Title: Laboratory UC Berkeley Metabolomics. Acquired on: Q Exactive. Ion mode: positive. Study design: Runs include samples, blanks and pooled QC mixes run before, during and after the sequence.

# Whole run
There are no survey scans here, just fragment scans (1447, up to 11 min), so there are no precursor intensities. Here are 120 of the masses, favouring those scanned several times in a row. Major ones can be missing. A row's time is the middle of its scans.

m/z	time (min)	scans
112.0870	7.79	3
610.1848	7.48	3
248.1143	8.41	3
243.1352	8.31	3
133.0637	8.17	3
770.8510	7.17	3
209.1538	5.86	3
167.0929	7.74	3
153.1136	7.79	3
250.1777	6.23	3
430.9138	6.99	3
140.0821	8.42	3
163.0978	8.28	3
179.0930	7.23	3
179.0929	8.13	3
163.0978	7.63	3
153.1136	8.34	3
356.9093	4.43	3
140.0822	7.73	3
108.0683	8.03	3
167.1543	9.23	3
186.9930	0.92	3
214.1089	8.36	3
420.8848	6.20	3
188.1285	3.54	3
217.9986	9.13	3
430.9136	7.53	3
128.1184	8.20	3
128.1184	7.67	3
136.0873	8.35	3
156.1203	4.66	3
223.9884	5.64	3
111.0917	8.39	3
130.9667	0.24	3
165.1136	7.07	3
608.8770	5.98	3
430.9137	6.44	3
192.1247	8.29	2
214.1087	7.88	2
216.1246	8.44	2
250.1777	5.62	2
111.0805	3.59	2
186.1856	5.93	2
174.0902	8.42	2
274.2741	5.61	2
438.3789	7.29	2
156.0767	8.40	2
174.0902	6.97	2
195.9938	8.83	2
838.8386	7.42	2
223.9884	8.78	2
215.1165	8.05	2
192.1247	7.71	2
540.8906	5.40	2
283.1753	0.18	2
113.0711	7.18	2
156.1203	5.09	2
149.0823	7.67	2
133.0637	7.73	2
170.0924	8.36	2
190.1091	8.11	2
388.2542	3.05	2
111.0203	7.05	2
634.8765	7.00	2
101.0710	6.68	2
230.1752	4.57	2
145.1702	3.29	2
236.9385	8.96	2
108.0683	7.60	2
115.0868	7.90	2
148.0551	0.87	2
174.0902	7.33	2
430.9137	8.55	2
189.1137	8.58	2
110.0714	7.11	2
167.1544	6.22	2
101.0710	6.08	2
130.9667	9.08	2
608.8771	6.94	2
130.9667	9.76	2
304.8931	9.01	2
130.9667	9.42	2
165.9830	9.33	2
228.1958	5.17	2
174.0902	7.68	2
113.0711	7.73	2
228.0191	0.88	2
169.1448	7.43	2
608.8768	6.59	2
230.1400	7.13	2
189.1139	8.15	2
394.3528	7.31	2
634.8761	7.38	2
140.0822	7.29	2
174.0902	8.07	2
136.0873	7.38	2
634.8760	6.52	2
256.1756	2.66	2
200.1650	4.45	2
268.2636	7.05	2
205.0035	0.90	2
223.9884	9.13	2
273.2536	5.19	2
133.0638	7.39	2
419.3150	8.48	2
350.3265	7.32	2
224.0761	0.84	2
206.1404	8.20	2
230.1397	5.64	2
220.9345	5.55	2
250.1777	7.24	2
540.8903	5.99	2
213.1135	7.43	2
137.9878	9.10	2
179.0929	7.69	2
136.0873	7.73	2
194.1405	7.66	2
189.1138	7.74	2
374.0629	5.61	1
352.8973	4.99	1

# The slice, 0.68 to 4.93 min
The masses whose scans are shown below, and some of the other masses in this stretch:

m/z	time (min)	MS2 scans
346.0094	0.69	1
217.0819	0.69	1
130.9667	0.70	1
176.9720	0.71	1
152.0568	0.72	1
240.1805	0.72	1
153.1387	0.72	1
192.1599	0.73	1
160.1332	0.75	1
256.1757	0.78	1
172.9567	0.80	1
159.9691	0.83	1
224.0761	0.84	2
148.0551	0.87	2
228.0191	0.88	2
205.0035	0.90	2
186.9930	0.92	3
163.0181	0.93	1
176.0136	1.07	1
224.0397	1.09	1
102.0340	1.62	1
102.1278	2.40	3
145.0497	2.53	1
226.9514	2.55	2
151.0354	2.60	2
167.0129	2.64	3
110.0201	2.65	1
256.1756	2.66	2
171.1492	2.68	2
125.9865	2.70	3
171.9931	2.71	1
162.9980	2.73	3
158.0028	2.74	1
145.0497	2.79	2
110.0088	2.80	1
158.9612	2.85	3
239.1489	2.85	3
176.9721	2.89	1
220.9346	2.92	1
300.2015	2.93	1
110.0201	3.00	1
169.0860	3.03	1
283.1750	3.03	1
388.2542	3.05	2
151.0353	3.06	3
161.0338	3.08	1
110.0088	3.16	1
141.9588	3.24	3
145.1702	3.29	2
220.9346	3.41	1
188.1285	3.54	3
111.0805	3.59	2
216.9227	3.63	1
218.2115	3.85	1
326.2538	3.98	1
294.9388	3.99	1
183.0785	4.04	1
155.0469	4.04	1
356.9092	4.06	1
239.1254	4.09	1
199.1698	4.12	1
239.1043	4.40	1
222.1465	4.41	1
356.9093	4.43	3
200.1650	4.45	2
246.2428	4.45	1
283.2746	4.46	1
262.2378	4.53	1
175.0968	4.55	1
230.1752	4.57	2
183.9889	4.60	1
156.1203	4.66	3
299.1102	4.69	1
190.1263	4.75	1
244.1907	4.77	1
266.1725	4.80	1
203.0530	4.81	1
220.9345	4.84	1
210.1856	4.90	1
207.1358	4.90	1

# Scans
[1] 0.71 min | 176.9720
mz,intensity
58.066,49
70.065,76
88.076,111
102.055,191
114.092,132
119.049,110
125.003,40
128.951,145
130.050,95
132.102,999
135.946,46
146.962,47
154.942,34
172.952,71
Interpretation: Reads as inorganic or metal-containing ion. This scan alone may not settle the call. Estimated probability 0.78.

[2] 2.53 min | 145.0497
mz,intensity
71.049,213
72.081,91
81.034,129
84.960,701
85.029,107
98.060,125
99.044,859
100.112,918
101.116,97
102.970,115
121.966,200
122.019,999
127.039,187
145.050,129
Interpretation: Assigned product ions: 127.039 C6H7O3+, 99.044 C5H7O2+, 71.049 C4H7O+. The ion is C6H9O4+. Some main peaks are unassigned, so the spectrum may be mixed.

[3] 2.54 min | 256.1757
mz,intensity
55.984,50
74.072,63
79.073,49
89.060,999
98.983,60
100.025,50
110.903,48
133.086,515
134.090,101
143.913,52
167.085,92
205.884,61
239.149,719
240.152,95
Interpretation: Tentatively pentaethylene glycol, OCCOCCOCCOCCOCCO (C10H22O6, [M+NH4]+). This ion alone may not settle the call. Estimated probability 0.52.

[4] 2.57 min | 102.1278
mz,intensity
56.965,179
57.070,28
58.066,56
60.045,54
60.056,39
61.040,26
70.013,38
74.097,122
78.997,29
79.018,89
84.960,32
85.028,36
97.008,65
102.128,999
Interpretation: Tentative composition C6H16N+.

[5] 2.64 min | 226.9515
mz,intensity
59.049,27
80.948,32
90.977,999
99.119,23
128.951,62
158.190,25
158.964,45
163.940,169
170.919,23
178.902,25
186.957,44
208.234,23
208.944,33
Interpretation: Reads as salt cluster ion. Estimated probability 0.80.

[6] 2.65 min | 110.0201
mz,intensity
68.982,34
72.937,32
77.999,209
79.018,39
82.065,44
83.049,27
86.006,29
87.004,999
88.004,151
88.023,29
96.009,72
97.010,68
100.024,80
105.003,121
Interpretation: Reads as inorganic or metal-containing ion. Estimated probability 0.91.

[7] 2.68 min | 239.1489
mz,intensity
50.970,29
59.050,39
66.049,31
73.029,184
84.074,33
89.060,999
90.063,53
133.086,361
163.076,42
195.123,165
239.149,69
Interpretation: Fragments: 133.086 C6H13O3+, 89.060 C4H9O2+. Tentatively pentaethylene glycol, OCCOCCOCCOCCOCCO (C10H22O6, [M+H]+). Estimated probability 0.68.
Structure candidates for C10H22O6 [M+H]+, most likely first: pentaethylene glycol, OCCOCCOCCOCCOCCO 68% | something else 32%

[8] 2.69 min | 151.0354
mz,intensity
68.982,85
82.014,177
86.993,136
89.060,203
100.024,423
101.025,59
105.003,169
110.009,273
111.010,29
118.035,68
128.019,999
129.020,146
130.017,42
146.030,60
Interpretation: Reads as magnesium adduct ion (MgC5H7N2O2+). Estimated probability 0.79.

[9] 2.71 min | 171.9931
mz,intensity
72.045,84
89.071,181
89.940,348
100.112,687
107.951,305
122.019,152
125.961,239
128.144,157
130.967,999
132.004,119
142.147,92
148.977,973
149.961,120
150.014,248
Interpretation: Reads as inorganic or metal-containing ion. Estimated probability 0.80.

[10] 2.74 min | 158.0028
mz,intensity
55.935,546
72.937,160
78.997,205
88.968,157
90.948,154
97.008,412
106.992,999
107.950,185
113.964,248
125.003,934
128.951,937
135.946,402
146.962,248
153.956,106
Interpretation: Reads as inorganic or metal-containing ion. This scan alone may not settle the call. Estimated probability 0.78.

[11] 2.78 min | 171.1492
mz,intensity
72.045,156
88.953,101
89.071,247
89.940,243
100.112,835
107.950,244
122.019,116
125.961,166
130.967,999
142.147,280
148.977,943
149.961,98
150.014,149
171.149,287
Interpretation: C9H19N2O+; most likely C9H18N2O as [M+H]+. No structure assigned. Some main peaks are unassigned, so the spectrum may be mixed.

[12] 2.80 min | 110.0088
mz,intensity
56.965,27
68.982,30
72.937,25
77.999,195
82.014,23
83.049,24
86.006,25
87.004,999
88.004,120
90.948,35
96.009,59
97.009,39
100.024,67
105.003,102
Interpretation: Reads as magnesium adduct ion (MgC3H4NO2+). Estimated probability 0.94.

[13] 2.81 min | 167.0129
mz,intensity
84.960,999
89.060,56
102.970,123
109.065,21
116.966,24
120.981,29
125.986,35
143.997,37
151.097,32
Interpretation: Reads as inorganic or metal-containing ion. Estimated probability 0.80.

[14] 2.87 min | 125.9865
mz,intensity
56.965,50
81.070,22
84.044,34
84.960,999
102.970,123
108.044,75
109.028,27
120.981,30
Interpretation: Reads as calcium adduct ion (CaC3H4NO2+). Estimated probability 0.65.

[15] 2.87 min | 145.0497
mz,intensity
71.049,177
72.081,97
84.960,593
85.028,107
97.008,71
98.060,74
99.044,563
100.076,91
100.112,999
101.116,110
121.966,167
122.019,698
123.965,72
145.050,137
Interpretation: Fragments: 99.044 C5H7O2+, 85.028 C4H5O2+, 71.049 C4H7O+. The ion is C6H9O4+. Some main peaks are unassigned, so the spectrum may be mixed.

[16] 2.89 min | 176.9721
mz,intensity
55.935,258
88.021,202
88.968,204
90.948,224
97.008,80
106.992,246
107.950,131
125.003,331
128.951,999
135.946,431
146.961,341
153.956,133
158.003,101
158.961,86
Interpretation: Reads as inorganic or metal-containing ion. Estimated probability 0.80.

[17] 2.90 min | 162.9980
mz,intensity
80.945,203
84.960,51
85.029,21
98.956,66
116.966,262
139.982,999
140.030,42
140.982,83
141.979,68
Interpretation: Reads as inorganic or metal-containing ion. Estimated probability 0.80.

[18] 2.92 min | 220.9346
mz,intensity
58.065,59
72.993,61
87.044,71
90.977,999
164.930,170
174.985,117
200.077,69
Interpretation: Reads as inorganic or metal-containing ion. Estimated probability 0.80.

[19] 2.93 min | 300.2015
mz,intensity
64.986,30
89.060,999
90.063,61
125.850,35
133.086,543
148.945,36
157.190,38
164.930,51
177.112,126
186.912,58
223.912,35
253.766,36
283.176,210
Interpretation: Assigned ions: 283.176 C12H27O7+, 133.086 C6H13O3+, 89.060 C4H9O2+. [M+NH4]+ of C12H26O7, probably Hexaethylene glycol, OCCOCCOCCOCCOCCOCCO. Estimated probability 0.80.
Structure candidates for C12H26O7 [M+NH4]+, most likely first: Hexaethylene glycol, OCCOCCOCCOCCOCCOCCO 80% | something else 20%

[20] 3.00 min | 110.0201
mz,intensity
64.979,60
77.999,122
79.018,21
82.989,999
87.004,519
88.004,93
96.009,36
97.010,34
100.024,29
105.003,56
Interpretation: Reads as inorganic or metal-containing ion. This scan alone may not settle the call. Estimated probability 0.89.

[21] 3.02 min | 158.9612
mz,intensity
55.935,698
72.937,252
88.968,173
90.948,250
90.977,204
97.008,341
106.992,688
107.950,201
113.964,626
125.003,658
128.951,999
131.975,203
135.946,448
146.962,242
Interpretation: Reads as inorganic or metal-containing ion. Estimated probability 0.80.

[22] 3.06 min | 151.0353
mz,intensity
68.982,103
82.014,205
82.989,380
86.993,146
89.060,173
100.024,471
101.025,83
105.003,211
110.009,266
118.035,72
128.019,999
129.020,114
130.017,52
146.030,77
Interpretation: Reads as magnesium adduct ion (MgC5H7N2O2+). Estimated probability 0.79.

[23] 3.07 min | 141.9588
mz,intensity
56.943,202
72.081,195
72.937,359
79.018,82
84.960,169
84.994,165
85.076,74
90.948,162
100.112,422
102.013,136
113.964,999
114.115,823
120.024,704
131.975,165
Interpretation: Reads as iron adduct ion (FeC3H4NO2+). Estimated probability 0.97.

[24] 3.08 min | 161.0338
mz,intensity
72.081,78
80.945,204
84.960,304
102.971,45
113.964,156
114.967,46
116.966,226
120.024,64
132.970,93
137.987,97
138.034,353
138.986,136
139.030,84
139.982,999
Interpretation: Reads as inorganic or metal-containing ion. Estimated probability 0.80.

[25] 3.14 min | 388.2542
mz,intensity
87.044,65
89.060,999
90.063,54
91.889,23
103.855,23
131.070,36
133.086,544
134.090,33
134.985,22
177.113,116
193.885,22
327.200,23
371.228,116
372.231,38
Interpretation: Assigned product ions: 371.228 C16H35O9+, 177.113 C8H17O4+, 133.086 C6H13O3+, 89.060 C4H9O2+. [M+NH4]+ of C16H34O9, probably Octaethylene glycol, OCCOCCOCCOCCOCCOCCOCCOCCO. Estimated probability 0.89.
Structure candidates for C16H34O9 [M+NH4]+, most likely first: Octaethylene glycol, OCCOCCOCCOCCOCCOCCOCCOCCO 89% | something else 11%

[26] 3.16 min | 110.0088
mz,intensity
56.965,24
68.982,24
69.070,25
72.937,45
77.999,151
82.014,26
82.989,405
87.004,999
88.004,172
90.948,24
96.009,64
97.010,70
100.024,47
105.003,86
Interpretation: Reads as magnesium adduct ion (MgC3H4NO2+). Estimated probability 0.94.

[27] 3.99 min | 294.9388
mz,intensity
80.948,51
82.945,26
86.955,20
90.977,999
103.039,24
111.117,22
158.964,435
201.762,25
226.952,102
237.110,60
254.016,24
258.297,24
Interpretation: Reads as salt cluster ion. Estimated probability 0.80.

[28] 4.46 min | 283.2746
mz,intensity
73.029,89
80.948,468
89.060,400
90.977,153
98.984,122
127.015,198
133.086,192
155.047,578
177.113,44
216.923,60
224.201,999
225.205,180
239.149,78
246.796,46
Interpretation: C17H35N2O+; most likely C17H34N2O as [M+H]+. No structure assigned. Some main peaks are unassigned, so the spectrum may be mixed.

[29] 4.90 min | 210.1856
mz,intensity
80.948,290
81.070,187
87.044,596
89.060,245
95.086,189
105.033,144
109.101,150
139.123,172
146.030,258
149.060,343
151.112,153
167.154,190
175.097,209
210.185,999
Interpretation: The ion is C13H24NO+. This scan alone may not settle the call. Some main peaks are unassigned, so the spectrum may be mixed.

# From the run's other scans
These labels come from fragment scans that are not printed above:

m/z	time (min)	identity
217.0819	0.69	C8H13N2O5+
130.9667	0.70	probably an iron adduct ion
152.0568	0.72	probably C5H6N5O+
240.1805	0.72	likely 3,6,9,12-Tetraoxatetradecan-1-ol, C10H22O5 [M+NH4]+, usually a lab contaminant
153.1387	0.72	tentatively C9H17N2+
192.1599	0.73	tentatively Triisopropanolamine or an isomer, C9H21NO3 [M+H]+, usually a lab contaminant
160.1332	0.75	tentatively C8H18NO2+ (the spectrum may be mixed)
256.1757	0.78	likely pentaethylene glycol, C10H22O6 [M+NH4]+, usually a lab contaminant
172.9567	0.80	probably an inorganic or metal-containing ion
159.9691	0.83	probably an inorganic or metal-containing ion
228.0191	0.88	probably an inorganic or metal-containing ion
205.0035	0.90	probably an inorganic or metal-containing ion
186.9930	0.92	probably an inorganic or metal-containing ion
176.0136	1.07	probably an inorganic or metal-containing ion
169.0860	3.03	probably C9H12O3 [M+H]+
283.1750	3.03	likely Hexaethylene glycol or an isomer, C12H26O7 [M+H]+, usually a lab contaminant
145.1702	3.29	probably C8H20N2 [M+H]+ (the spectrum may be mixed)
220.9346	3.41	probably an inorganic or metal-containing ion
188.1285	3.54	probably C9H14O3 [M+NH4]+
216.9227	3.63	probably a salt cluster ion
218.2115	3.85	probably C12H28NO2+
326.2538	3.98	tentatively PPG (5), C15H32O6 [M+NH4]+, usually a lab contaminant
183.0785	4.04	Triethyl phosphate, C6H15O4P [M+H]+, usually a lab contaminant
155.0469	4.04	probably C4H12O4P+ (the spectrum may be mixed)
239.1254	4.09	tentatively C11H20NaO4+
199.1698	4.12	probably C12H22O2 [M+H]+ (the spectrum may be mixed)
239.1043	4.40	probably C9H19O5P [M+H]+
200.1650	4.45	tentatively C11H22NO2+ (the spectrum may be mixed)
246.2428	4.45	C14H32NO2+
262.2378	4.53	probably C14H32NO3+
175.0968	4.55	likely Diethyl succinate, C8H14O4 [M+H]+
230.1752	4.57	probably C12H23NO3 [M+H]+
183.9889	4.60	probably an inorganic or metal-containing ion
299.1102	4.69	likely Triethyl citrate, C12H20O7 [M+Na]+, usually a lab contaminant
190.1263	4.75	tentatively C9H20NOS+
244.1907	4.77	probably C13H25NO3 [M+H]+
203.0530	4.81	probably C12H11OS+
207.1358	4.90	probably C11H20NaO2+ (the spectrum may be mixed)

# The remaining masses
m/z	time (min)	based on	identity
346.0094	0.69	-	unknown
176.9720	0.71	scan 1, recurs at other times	probably an inorganic or metal-containing ion (perhaps background, or a peak's tail)
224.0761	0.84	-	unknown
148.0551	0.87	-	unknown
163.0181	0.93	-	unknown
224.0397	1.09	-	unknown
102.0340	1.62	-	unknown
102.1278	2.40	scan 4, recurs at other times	tentatively C6H16N+ (perhaps background, or a peak's tail)
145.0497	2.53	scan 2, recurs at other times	probably C6H9O4+ (the spectrum may be mixed) (perhaps background, or a peak's tail)
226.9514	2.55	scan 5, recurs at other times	probably a salt cluster ion (perhaps background, or a peak's tail)
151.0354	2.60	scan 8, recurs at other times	probably a magnesium adduct ion (perhaps background, or a peak's tail)
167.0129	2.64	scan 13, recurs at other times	probably an inorganic or metal-containing ion (perhaps background, or a peak's tail)
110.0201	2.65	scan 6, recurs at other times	probably an inorganic or metal-containing ion (perhaps background, or a peak's tail)
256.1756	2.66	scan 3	tentatively pentaethylene glycol, C10H22O6 [M+NH4]+, usually a lab contaminant
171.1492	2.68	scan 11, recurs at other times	probably C9H18N2O [M+H]+ (the spectrum may be mixed) (perhaps background, or a peak's tail)
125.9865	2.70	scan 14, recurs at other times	probably a calcium adduct ion (perhaps background, or a peak's tail)
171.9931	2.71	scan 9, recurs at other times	probably an inorganic or metal-containing ion (perhaps background, or a peak's tail)
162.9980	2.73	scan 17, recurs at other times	probably an inorganic or metal-containing ion (perhaps background, or a peak's tail)
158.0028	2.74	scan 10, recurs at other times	probably an inorganic or metal-containing ion (perhaps background, or a peak's tail)
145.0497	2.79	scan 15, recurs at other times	probably C6H9O4+ (the spectrum may be mixed) (perhaps background, or a peak's tail)
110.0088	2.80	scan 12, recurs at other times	probably a magnesium adduct ion (perhaps background, or a peak's tail)
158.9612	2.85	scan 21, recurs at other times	probably an inorganic or metal-containing ion (perhaps background, or a peak's tail)
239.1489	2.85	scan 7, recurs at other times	tentatively pentaethylene glycol, C10H22O6 [M+H]+, usually a lab contaminant (perhaps background, or a peak's tail)
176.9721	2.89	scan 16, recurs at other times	probably an inorganic or metal-containing ion (perhaps background, or a peak's tail)
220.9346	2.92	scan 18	probably an inorganic or metal-containing ion
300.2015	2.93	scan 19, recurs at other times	likely Hexaethylene glycol, C12H26O7 [M+NH4]+, usually a lab contaminant (perhaps background, or a peak's tail)
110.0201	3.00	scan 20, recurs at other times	probably an inorganic or metal-containing ion (perhaps background, or a peak's tail)
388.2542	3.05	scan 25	likely Octaethylene glycol, C16H34O9 [M+NH4]+, usually a lab contaminant
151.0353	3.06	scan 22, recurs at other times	probably a magnesium adduct ion (perhaps background, or a peak's tail)
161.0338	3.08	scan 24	probably an inorganic or metal-containing ion
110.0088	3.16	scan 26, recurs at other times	probably a magnesium adduct ion (perhaps background, or a peak's tail)
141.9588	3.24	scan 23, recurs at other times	probably an iron adduct ion (perhaps background, or a peak's tail)
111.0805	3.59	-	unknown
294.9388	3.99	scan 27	probably a salt cluster ion
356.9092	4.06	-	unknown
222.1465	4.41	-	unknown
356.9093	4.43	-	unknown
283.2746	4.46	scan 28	probably C17H34N2O [M+H]+ (the spectrum may be mixed)
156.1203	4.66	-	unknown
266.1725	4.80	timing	probably [M+Na]+ of the molecule that gives 244.1907 (C13H25NO3)
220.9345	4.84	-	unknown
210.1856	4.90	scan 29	probably C13H24NO+ (the spectrum may be mixed)

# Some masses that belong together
- At 4.77 min, 2 masses probably come from one molecule, C13H25NO3: 244.1907 [M+H]+ and 266.1725 [M+Na]+.